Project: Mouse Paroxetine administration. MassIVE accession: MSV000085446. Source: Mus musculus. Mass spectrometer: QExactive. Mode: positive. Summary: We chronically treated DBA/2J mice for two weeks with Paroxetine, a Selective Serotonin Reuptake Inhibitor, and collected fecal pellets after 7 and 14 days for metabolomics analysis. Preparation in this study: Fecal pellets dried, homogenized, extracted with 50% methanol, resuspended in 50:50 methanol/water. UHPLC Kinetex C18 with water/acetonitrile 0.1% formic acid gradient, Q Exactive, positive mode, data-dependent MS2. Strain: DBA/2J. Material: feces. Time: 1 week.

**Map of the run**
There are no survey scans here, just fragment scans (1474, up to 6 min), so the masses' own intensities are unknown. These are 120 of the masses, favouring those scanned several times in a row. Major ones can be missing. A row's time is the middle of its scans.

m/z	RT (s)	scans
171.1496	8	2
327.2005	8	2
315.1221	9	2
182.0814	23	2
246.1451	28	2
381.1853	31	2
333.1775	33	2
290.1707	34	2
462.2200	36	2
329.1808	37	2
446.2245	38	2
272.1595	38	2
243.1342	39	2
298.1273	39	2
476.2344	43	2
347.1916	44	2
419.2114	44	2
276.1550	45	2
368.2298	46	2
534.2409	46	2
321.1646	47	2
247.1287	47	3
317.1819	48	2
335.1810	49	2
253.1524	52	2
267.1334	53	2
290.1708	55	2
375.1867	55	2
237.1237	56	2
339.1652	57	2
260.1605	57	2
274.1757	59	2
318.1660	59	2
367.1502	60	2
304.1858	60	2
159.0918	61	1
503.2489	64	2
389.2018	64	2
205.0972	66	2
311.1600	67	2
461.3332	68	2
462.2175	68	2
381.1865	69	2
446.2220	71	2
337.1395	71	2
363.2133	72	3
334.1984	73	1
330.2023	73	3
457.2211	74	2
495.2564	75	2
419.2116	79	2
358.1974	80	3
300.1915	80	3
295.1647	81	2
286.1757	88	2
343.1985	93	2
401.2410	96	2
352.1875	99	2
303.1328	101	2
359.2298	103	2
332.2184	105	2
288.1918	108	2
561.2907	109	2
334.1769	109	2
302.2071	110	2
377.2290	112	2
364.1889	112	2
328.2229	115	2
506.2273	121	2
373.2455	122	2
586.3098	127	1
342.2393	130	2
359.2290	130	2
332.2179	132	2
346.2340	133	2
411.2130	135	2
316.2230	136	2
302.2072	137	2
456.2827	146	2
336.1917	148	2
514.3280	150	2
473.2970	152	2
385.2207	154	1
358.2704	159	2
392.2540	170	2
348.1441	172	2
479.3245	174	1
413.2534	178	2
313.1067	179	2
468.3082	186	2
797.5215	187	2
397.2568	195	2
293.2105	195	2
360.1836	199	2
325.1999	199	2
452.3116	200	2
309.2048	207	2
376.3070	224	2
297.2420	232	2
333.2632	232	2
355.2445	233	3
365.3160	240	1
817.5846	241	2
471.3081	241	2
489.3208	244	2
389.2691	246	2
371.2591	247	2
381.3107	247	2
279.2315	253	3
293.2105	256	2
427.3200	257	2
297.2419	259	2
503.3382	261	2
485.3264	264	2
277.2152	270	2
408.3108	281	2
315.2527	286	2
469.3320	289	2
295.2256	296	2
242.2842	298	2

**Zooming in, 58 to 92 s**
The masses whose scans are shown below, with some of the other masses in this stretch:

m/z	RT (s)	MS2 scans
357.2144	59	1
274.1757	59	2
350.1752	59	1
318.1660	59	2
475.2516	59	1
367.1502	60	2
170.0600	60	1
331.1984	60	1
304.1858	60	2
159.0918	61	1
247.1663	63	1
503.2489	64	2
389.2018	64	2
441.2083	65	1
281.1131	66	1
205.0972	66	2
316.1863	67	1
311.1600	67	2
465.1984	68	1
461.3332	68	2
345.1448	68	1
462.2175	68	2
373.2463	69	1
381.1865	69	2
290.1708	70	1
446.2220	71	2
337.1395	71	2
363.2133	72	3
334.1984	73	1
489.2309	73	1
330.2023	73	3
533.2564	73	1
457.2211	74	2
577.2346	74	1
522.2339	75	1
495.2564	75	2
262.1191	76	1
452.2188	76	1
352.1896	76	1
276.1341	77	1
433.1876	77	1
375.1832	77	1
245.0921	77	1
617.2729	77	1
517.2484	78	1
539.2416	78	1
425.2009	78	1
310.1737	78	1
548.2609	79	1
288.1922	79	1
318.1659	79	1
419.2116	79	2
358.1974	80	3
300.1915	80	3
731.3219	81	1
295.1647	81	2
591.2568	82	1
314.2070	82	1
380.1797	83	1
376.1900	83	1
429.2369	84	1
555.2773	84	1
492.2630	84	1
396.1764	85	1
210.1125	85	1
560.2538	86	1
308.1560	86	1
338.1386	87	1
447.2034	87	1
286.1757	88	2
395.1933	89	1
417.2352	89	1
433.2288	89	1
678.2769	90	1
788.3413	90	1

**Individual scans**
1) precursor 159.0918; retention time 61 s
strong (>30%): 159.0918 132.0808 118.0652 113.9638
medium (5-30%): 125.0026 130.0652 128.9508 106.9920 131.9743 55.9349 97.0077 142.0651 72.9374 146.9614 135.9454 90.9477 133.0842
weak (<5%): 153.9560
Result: Composition C10H11N2+; not identified further.
Annotated peaks: 118.0652 C8H8N+ (C2H3N lost); 130.0652 C9H8N+ (CH3N lost); 132.0808 C9H10N+ (HCN lost); 142.0651 C10H8N+ (NH3 lost); 159.0918 C10H11N2+ (precursor)

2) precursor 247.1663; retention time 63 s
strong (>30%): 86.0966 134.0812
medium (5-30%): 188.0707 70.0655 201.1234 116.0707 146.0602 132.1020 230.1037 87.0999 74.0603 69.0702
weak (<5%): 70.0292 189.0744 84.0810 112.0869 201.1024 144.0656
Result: C11H23N2O4+; most likely C11H22N2O4 as [M+H]+. No structure assigned. Class: Carboxylic acids and derivatives.
Annotated peaks: 69.0702 C5H9+; 70.0292 C3H4NO+; 70.0655 C4H8N+; 74.0603 C3H8NO+; 84.0810 C5H10N+; 86.0966 C5H12N+; 116.0707 C5H10NO2+; 132.1020 C6H14NO2+; 134.0812 C5H12NO3+; 144.0656 C6H10NO3+; 201.1234 C9H17N2O3+ (C2H6O lost)

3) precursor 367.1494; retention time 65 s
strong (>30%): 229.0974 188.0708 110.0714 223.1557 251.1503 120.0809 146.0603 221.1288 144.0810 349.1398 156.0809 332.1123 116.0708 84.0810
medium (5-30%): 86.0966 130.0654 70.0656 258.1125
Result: C17H23N2O7+; most likely C17H22N2O7 as [M+H]+. No structure assigned.
Chance of each structure for C17H22N2O7 [M+H]+: 1-beta-D-Glucopyranosyl-L-tryptophan, NC(Cc1cn(C2OC(CO)C(O)C(O)C2O)c2ccccc12)C(=O)O: 9%; Tryptophan 2-C-mannoside, NC(Cc1c(C2OC(CO)C(O)C(O)C2O)[nH]c2ccccc12)C(=O)O: 6%; other: 85%
Annotated peaks: 70.0656 C4H8N+; 84.0810 C5H10N+; 86.0966 C5H12N+; 116.0708 C5H10NO2+; 130.0654 C9H8N+; 144.0810 C10H10N+; 146.0603 C9H8NO+; 156.0809 C11H10N+; 188.0708 C11H10NO2+; 221.1288 C12H17N2O2+; 223.1557 C13H21NO2+•; 229.0974 C13H13N2O2+; 258.1125 C15H16NO3+; 332.1123 C17H18NO6+ (H2O + NH3 lost); 349.1398 C17H21N2O6+ (H2O lost)

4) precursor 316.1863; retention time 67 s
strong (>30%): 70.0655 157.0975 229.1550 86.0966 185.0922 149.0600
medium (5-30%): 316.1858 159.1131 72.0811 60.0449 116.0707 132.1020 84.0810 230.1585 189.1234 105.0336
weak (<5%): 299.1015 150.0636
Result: C14H26N3O5+; most likely C14H25N3O5 as [M+H]+. No structure assigned.
Chance of each structure for C14H25N3O5 [M+H]+: Ser-Pro-Leu, CC(C)CC(NC(=O)C1CCCN1C(=O)C(N)CO)C(=O)O: 12%; Ser-Pro-Ile, CCC(C)C(NC(=O)C1CCCN1C(=O)C(N)CO)C(=O)O: 6%; other: 82%
Annotated peaks: 60.0449 C2H6NO+; 70.0655 C4H8N+; 72.0811 C4H10N+; 84.0810 C5H10N+; 86.0966 C5H12N+; 105.0336 C7H5O+; 116.0707 C5H10NO2+; 132.1020 C6H14NO2+; 149.0600 C9H9O2+; 157.0975 C7H13N2O2+; 159.1131 C7H15N2O2+; 185.0922 C8H13N2O3+; 189.1234 C8H17N2O3+; 229.1550 C11H21N2O3+ (C3H5NO2 lost); 316.1858 C14H26N3O5+ (precursor)

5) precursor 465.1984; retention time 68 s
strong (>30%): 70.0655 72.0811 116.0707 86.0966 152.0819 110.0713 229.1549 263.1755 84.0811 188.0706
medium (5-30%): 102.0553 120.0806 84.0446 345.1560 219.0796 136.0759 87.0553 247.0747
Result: C18H33N4O8S+; most likely C18H32N4O8S as [M+H]+. No structure assigned.
Chance of each structure for C18H32N4O8S [M+H]+: CSCCC(NC(=O)C(N)CC(=O)O)C(=O)NC(C(=O)NC(C(=O)O)C(C)O)C(C)C (in silico): 15%; other: 85%
Annotated peaks: 70.0655 C4H8N+; 72.0811 C4H10N+; 84.0446 C4H6NO+; 84.0811 C5H10N+; 86.0966 C5H12N+; 87.0553 C3H7N2O+; 102.0553 C4H8NO2+; 110.0713 C5H8N3+; 116.0707 C5H10NO2+; 136.0759 C8H10NO+; 152.0819 C7H10N3O+; 188.0706 C11H10NO2+; 229.1549 C11H21N2O3+; 263.1755 C15H23N2O2+

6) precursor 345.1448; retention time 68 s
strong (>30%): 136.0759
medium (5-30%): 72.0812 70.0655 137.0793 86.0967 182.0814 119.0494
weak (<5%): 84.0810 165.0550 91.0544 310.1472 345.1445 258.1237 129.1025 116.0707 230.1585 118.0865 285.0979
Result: Formula C18H20N2O5, ion [M+H]+. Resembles Tyr-Tyr (NC(Cc1ccc(O)cc1)C(=O)NC(Cc1ccc(O)cc1)C(=O)O) but not peak for peak; possibly an isomer. Compound class: Organic acids and derivatives > Carboxylic acids and derivatives.
Annotated peaks: 84.0810 C5H10N+; 86.0967 C5H12N+; 91.0544 C7H7+; 116.0707 C5H10NO2+; 118.0865 C5H12NO2+; 119.0494 C8H7O+; 129.1025 C6H13N2O+; 136.0759 C8H10NO+; 165.0550 C9H9O3+; 182.0814 C9H12NO3+; 345.1445 C18H21N2O5+ (precursor)

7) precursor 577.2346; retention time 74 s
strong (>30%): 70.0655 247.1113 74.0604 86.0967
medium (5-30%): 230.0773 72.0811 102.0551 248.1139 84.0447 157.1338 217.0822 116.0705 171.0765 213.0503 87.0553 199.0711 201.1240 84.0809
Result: Best formula C32H33FN2O7 as [M+H]+; not identified further.
Annotated peaks: 70.0655 C4H8N+; 72.0811 C4H10N+; 74.0604 C3H8NO+; 84.0447 C4H6NO+; 84.0809 C5H10N+; 86.0967 C5H12N+; 87.0553 C3H7N2O+; 102.0551 C4H8NO2+; 116.0705 C5H10NO2+; 157.1338 C8H17N2O+; 171.0765 C7H11N2O3+; 199.0711 C8H11N2O4+; 201.1240 C9H17N2O3+; 213.0503 C8H9N2O5+; 230.0773 C10H14O6+•; 247.1113 C18H15O+

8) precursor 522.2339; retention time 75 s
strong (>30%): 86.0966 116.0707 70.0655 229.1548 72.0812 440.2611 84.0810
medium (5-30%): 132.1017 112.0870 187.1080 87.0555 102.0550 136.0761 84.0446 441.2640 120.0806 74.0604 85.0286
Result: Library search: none. No formula scored well. Fragments with one fitting formula: 136.0761 C8H10NO+, 116.0707 C5H10NO2+, 102.0550 C4H8NO2+, 87.0555 C3H7N2O+, 86.0966 C5H12N+, 85.0286 C4H5O2+, 84.0810 C5H10N+, 84.0446 C4H6NO+, 74.0604 C3H8NO+, 72.0812 C4H10N+, 70.0655 C4H8N+. Possible markers: 136.0761 (tyrosine immonium), 86.0966 (leucine or isoleucine immonium), 84.0810 (lysine or pipecolate immonium).

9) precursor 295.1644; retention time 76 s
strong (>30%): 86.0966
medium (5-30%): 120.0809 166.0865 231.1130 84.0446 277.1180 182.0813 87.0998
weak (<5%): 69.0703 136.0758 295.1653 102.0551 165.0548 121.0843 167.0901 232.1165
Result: Tentatively H-Leu-Tyr-OH, CC(C)CC(N)C(=O)NC(Cc1ccc(O)cc1)C(=O)O or a related isomer (C15H22N2O4, [M+H]+). Class: Carboxylic acids and derivatives.
Annotated peaks: 69.0703 C5H9+; 84.0446 C4H6NO+; 86.0966 C5H12N+; 136.0758 C8H10NO+; 166.0865 C9H12NO2+; 182.0813 C9H12NO3+; 231.1130 C13H15N2O2+; 295.1653 C15H23N2O4+ (precursor)

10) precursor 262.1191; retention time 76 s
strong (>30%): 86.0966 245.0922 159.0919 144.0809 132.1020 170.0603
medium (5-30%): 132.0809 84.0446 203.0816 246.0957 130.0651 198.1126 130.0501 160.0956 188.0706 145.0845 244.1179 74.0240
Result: [M+H]+ of C13H15N3O3; probably Trp-gly, NC(Cc1c[nH]c2ccccc12)C(=O)NCC(=O)O or a near isomer. Class: Carboxylic acids and derivatives.
Annotated peaks: 74.0240 C2H4NO2+; 84.0446 C4H6NO+; 86.0966 C5H12N+; 130.0501 C5H8NO3+; 130.0651 C9H8N+; 132.0809 C9H10N+; 144.0809 C10H10N+; 159.0919 C10H11N2+; 170.0603 C11H8NO+ (C2H8N2O2 lost); 188.0706 C11H10NO2+ (C2H6N2O lost); 203.0816 C11H11N2O2+ (C2H5NO lost); 245.0922 C13H13N2O3+ (NH3 lost)

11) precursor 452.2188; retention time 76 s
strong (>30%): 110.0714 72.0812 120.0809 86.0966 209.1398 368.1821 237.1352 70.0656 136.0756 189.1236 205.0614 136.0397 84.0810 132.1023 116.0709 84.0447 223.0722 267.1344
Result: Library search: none. Candidate ion formulas, none certain: C25H30N3O5+, score 0.22. Fragments with one fitting formula: 132.1023 C6H14NO2+, 116.0709 C5H10NO2+, 86.0966 C5H12N+, 84.0810 C5H10N+, 84.0447 C4H6NO+, 72.0812 C4H10N+, 70.0656 C4H8N+. Possible markers: 86.0966 (leucine or isoleucine immonium), 84.0810 (lysine or pipecolate immonium), 84.0447 (glutamate or glutamine fragment).

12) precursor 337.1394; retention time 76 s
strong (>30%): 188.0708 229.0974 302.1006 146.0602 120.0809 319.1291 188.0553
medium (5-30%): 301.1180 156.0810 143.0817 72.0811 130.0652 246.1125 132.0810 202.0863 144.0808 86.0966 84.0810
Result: C16H21N2O6+; most likely C16H20N2O6 as [M+H]+. No structure assigned. This scan alone may not settle the call.
Annotated peaks: 72.0811 C4H10N+; 84.0810 C5H10N+; 86.0966 C5H12N+; 130.0652 C9H8N+; 132.0810 C9H10N+; 143.0817 C6H11N2O2+; 144.0808 C10H10N+; 146.0602 C9H8NO+; 156.0810 C11H10N+; 188.0553 C7H10NO5+; 188.0708 C11H10NO2+; 202.0863 C12H12NO2+; 229.0974 C13H13N2O2+; 246.1125 C14H16NO3+ (C2H5NO3 lost); 301.1180 C16H17N2O4+ (2 H2O lost); 302.1006 C16H16NO5+ (H2O + NH3 lost); 319.1291 C16H19N2O5+ (H2O lost)

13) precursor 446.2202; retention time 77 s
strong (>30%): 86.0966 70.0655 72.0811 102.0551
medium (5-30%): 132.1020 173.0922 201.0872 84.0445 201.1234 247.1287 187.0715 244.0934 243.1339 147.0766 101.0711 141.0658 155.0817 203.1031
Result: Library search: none. No formula scored well. Fragments with one fitting formula: 141.0658 C6H9N2O2+, 102.0551 C4H8NO2+, 101.0711 C4H9N2O+, 86.0966 C5H12N+, 84.0445 C4H6NO+, 72.0811 C4H10N+, 70.0655 C4H8N+. Possible markers: 86.0966 (leucine or isoleucine immonium), 84.0445 (glutamate or glutamine fragment), 70.0655 (proline immonium).

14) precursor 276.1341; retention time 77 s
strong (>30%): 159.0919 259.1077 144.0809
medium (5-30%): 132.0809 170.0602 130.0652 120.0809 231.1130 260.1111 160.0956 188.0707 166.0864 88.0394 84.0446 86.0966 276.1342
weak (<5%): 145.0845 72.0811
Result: [M+H]+ of C14H17N3O3; probably tryptophylalanine, CC(NC(=O)C(N)Cc1c[nH]c2ccccc12)C(=O)O or a near isomer. Class: Carboxylic acids and derivatives.
Annotated peaks: 72.0811 C4H10N+; 84.0446 C4H6NO+; 86.0966 C5H12N+; 88.0394 C3H6NO2+; 130.0652 C9H8N+; 132.0809 C9H10N+; 144.0809 C10H10N+; 159.0919 C10H11N2+; 166.0864 C9H12NO2+; 170.0602 C11H8NO+; 188.0707 C11H10NO2+ (C3H8N2O lost); 231.1130 C13H15N2O2+ (CH3NO lost); 259.1077 C14H15N2O3+ (NH3 lost); 276.1342 C14H18N3O3+ (precursor)

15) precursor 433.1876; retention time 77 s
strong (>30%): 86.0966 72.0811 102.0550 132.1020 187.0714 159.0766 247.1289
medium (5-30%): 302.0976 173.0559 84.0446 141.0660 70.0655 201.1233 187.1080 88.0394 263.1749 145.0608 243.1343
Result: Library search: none. Candidate ion formulas, none certain: C24H25N4O4+, score 0.19. Fragments with one fitting formula: 145.0608 C5H9N2O3+, 102.0550 C4H8NO2+, 88.0394 C3H6NO2+, 86.0966 C5H12N+, 84.0446 C4H6NO+, 72.0811 C4H10N+, 70.0655 C4H8N+. Possible markers: 86.0966 (leucine or isoleucine immonium), 84.0446 (glutamate or glutamine fragment), 70.0655 (proline immonium).

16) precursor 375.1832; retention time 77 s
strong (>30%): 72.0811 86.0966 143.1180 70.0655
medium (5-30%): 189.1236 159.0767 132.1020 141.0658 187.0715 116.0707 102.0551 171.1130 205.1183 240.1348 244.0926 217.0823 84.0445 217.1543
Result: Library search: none. No formula scored well. Fragments with one fitting formula: 141.0658 C6H9N2O2+, 116.0707 C5H10NO2+, 102.0551 C4H8NO2+, 86.0966 C5H12N+, 84.0445 C4H6NO+, 72.0811 C4H10N+, 70.0655 C4H8N+. Possible markers: 86.0966 (leucine or isoleucine immonium), 70.0655 (proline immonium).

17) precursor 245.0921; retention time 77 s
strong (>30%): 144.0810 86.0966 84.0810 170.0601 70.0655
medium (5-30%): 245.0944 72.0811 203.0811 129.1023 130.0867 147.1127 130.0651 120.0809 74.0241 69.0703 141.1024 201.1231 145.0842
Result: Comes out with scan 10, and the two masses fit one molecule, C13H15N3O3, as [M+H]+ there and [M+H-NH3]+ here. The ion is then C13H13N2O3+.
Annotated peaks: 69.0703 C5H9+; 70.0655 C4H8N+; 74.0241 C2H4NO2+; 130.0651 C9H8N+; 144.0810 C10H10N+; 170.0601 C11H8NO+ (C2H5NO2 lost); 203.0811 C11H11N2O2+ (C2H2O lost); 245.0944 C13H13N2O3+ (precursor)

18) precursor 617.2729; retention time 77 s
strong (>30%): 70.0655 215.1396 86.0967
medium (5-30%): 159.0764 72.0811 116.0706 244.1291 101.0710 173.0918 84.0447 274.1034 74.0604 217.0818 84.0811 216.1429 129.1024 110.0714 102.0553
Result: C25H41N6O12+; most likely C25H40N6O12 as [M+H]+. No structure assigned.
Annotated peaks: 70.0655 C4H8N+; 72.0811 C4H10N+; 74.0604 C3H8NO+; 84.0447 C4H6NO+; 84.0811 C5H10N+; 86.0967 C5H12N+; 101.0710 C4H9N2O+; 102.0553 C4H8NO2+; 110.0714 C5H8N3+; 116.0706 C5H10NO2+; 129.1024 C6H13N2O+; 159.0764 C6H11N2O3+; 173.0918 C7H13N2O3+; 215.1396 C10H19N2O3+; 217.0818 C8H13N2O5+; 244.1291 C10H18N3O4+; 274.1034 C10H16N3O6+

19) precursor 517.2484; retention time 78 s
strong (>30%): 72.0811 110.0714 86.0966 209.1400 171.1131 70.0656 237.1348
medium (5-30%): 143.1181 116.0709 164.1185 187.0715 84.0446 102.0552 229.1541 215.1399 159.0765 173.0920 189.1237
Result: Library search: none. No formula scored well. Fragments with one fitting formula: 173.0920 C7H13N2O3+, 159.0765 C6H11N2O3+, 116.0709 C5H10NO2+, 102.0552 C4H8NO2+, 86.0966 C5H12N+, 84.0446 C4H6NO+, 72.0811 C4H10N+, 70.0656 C4H8N+. Possible markers: 86.0966 (leucine or isoleucine immonium), 84.0446 (glutamate or glutamine fragment), 70.0656 (proline immonium).

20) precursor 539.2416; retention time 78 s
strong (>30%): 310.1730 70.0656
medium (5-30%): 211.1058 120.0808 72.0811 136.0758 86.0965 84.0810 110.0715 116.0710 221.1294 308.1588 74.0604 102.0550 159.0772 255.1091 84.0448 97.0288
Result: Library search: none. No formula scored well. Fragments with one fitting formula: 116.0710 C5H10NO2+, 102.0550 C4H8NO2+, 97.0288 C5H5O2+, 86.0965 C5H12N+, 84.0810 C5H10N+, 84.0448 C4H6NO+, 74.0604 C3H8NO+, 72.0811 C4H10N+, 70.0656 C4H8N+. Possible markers: 86.0965 (leucine or isoleucine immonium), 84.0810 (lysine or pipecolate immonium), 70.0656 (proline immonium).

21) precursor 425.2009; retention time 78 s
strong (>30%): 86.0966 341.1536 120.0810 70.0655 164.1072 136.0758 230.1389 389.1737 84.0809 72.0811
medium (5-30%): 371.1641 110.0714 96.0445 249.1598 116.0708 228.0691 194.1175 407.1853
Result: C17H30N4NaO7+; most likely C17H30N4O7 as [M+Na]+. No structure assigned. This ion alone may not settle the call.
Annotated peaks: 70.0655 C4H8N+; 72.0811 C4H10N+; 84.0809 C5H10N+; 86.0966 C5H12N+; 96.0445 C5H6NO+; 110.0714 C5H8N3+; 116.0708 C5H10NO2+; 136.0758 C8H10NO+; 164.1072 C10H14NO+; 194.1175 C11H16NO2+; 230.1389 C11H20NO4+; 249.1598 C14H21N2O2+

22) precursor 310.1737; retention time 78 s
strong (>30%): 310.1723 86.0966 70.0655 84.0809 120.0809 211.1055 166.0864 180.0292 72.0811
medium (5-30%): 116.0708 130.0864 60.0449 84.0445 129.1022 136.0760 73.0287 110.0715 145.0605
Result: C13H25N3NaO4+; most likely C13H25N3O4 as [M+Na]+. No structure assigned.
Annotated peaks: 60.0449 C2H6NO+; 70.0655 C4H8N+; 72.0811 C4H10N+; 73.0287 C3H5O2+; 84.0445 C4H6NO+; 84.0809 C5H10N+; 86.0966 C5H12N+; 110.0715 C5H8N3+; 116.0708 C5H10NO2+; 129.1022 C6H13N2O+; 130.0864 C6H12NO2+; 136.0760 C8H10NO+; 145.0605 C5H9N2O3+; 166.0864 C9H12NO2+; 211.1055 C8H16N2NaO3+ (C5H9NO lost); 310.1723 C13H25N3NaO4+ (precursor)

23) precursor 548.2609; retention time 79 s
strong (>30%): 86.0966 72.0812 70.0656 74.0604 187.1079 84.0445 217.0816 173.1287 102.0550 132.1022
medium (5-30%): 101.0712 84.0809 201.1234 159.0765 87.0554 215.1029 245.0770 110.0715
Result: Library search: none. No formula scored well. Fragments with one fitting formula: 159.0765 C6H11N2O3+, 102.0550 C4H8NO2+, 101.0712 C4H9N2O+, 87.0554 C3H7N2O+, 86.0966 C5H12N+, 84.0809 C5H10N+, 84.0445 C4H6NO+, 74.0604 C3H8NO+, 72.0812 C4H10N+, 70.0656 C4H8N+. Possible markers: 86.0966 (leucine or isoleucine immonium), 84.0809 (lysine or pipecolate immonium), 84.0445 (glutamate or glutamine fragment).

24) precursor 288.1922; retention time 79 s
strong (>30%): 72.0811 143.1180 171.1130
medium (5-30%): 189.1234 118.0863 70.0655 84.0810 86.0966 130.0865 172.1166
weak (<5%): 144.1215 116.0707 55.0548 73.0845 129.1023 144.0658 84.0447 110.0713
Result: Appears at about the same time as scan 22, and together they fit one molecule, C13H25N3O4, as [M+Na]+ there and [M+H]+ here. Tentatively Val-Ala-Val, CC(NC(=O)C(N)C(C)C)C(=O)NC(C(=O)O)C(C)C or a related isomer (C13H25N3O4, [M+H]+). Class: Polypeptides.
Annotated peaks: 55.0548 C4H7+; 70.0655 C4H8N+; 72.0811 C4H10N+; 84.0810 C5H10N+; 86.0966 C5H12N+; 116.0707 C5H10NO2+; 118.0863 C5H12NO2+; 130.0865 C6H12NO2+; 143.1180 C7H15N2O+; 171.1130 C8H15N2O2+; 189.1234 C8H17N2O3+ (C5H9NO lost)

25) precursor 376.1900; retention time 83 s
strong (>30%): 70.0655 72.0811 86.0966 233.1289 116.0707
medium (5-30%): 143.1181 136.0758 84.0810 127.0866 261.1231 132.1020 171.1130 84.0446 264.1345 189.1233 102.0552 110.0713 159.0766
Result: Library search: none. Candidate ion formulas, none certain: C16H30N3O5S+, score 0.14. Fragments with one fitting formula: 116.0707 C5H10NO2+, 102.0552 C4H8NO2+, 86.0966 C5H12N+, 84.0810 C5H10N+, 84.0446 C4H6NO+, 72.0811 C4H10N+, 70.0655 C4H8N+. Possible markers: 86.0966 (leucine or isoleucine immonium), 84.0810 (lysine or pipecolate immonium), 70.0655 (proline immonium).

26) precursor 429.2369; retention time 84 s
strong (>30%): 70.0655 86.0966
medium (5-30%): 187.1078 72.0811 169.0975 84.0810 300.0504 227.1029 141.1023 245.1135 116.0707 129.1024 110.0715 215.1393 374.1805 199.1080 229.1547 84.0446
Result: C19H33N4O7+; most likely C19H32N4O7 as [M+H]+. No structure assigned.
Annotated peaks: 70.0655 C4H8N+; 72.0811 C4H10N+; 84.0446 C4H6NO+; 84.0810 C5H10N+; 86.0966 C5H12N+; 110.0715 C5H8N3+; 116.0707 C5H10NO2+; 129.1024 C6H13N2O+; 141.1023 C7H13N2O+; 169.0975 C8H13N2O2+; 187.1078 C8H15N2O3+; 199.1080 C9H15N2O3+; 215.1393 C10H19N2O3+; 227.1029 C10H15N2O4+; 229.1547 C11H21N2O3+; 245.1135 C10H17N2O5+

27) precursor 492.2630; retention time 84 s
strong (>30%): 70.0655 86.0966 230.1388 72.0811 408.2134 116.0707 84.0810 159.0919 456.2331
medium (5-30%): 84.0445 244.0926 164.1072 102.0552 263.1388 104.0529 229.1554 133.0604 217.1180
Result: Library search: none. No formula scored well. Fragments with one fitting formula: 159.0919 C10H11N2+, 116.0707 C5H10NO2+, 102.0552 C4H8NO2+, 86.0966 C5H12N+, 84.0810 C5H10N+, 84.0445 C4H6NO+, 72.0811 C4H10N+, 70.0655 C4H8N+. Possible markers: 159.0919 (tryptophan immonium), 86.0966 (leucine or isoleucine immonium), 84.0810 (lysine or pipecolate immonium).

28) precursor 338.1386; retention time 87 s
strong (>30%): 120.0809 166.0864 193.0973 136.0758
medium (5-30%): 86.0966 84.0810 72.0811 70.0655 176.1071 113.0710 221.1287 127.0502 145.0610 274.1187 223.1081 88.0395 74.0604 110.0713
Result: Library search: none. No formula scored well. Fragments with one fitting formula: 127.0502 C5H7N2O2+, 113.0710 C5H9N2O+, 88.0395 C3H6NO2+, 86.0966 C5H12N+, 84.0810 C5H10N+, 74.0604 C3H8NO+, 72.0811 C4H10N+, 70.0655 C4H8N+. Possible markers: 86.0966 (leucine or isoleucine immonium), 84.0810 (lysine or pipecolate immonium), 70.0655 (proline immonium).

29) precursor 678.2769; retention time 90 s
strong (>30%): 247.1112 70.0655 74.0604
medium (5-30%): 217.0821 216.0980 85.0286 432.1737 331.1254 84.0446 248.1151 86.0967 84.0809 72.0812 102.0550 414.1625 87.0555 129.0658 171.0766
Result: C26H44N7O12S+; most likely C26H43N7O12S as [M+H]+. No structure assigned.
Annotated peaks: 70.0655 C4H8N+; 72.0812 C4H10N+; 74.0604 C3H8NO+; 84.0446 C4H6NO+; 84.0809 C5H10N+; 85.0286 C4H5O2+; 86.0967 C5H12N+; 87.0555 C3H7N2O+; 102.0550 C4H8NO2+; 129.0658 C5H9N2O2+; 171.0766 C7H11N2O3+

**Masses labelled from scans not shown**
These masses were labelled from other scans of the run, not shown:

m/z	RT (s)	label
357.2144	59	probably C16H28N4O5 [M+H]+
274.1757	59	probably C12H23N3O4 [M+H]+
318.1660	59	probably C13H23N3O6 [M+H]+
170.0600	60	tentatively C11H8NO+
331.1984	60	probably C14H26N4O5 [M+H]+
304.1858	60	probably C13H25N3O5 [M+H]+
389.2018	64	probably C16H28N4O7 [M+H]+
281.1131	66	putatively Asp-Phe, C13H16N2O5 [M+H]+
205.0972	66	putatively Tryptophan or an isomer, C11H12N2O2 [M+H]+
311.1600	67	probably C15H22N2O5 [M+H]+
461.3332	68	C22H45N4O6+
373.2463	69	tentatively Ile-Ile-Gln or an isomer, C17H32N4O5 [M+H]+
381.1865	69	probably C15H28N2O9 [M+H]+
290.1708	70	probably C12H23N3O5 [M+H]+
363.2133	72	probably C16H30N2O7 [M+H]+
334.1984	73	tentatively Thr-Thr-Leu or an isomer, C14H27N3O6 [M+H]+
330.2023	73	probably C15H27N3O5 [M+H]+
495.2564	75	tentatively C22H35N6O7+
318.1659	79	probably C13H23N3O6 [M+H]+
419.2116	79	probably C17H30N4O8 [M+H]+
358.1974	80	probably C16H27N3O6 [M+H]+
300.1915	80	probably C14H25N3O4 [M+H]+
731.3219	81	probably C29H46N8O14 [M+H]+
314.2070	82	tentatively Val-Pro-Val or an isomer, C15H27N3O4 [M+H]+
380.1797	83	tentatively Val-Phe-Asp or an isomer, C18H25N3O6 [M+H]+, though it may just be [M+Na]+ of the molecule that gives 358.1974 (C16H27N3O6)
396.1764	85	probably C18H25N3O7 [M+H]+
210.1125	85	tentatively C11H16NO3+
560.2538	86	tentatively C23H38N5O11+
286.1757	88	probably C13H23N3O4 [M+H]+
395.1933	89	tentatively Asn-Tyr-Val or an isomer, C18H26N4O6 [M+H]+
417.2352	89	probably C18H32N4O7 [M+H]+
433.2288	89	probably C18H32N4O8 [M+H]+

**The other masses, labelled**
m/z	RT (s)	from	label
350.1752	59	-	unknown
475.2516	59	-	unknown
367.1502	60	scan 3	probably C17H22N2O7 [M+H]+
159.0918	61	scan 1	C10H11N2+
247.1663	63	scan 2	probably C11H22N2O4 [M+H]+
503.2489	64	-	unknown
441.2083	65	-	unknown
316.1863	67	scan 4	probably C14H25N3O5 [M+H]+
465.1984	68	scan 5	probably C18H32N4O8S [M+H]+
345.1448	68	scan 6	tentatively Tyr-Tyr or an isomer, C18H20N2O5 [M+H]+
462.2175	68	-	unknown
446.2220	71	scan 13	unknown
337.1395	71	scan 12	probably C16H20N2O6 [M+H]+
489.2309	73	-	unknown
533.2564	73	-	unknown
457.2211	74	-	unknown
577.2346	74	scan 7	probably C32H33FN2O7 [M+H]+
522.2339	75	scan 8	unknown
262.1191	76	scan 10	likely Trp-gly or an isomer, C13H15N3O3 [M+H]+
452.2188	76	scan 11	unknown
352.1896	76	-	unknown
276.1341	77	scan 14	likely tryptophylalanine or an isomer, C14H17N3O3 [M+H]+
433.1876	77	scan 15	unknown
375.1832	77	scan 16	unknown
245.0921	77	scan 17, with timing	probably [M+H-NH3]+ of the molecule that gives 262.1191 (likely Trp-gly or an isomer)
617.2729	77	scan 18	probably C25H40N6O12 [M+H]+
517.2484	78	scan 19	unknown
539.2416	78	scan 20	unknown
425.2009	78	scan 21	probably C17H30N4O7 [M+Na]+
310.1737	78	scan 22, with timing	probably [M+Na]+ of the molecule that gives 288.1922 (tentatively Val-Ala-Val or an isomer)
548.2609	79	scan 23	unknown
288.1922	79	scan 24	tentatively Val-Ala-Val or an isomer, C13H25N3O4 [M+H]+
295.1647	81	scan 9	tentatively H-Leu-Tyr-OH or an isomer, C15H22N2O4 [M+H]+
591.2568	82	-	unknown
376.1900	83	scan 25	unknown
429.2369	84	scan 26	probably C19H32N4O7 [M+H]+
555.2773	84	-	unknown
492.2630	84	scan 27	unknown
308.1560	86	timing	probably [M+Na]+ of the molecule that gives 286.1757 (C13H23N3O4)
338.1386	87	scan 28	unknown
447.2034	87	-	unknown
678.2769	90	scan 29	probably C26H43N7O12S [M+H]+
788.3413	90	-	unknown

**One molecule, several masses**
- At 76 s, 2 masses probably come from one molecule, likely Trp-gly or an isomer (C13H15N3O3): 262.1191 [M+H]+ and 245.0921 [M+H-NH3]+.
- At 79 s, 2 masses probably come from one molecule, tentatively Val-Ala-Val or an isomer (C13H25N3O4): 288.1922 [M+H]+ and 310.1737 [M+Na]+.
- At 88 s, 2 masses probably come from one molecule, C13H23N3O4: 286.1757 [M+H]+ and 308.1560 [M+Na]+.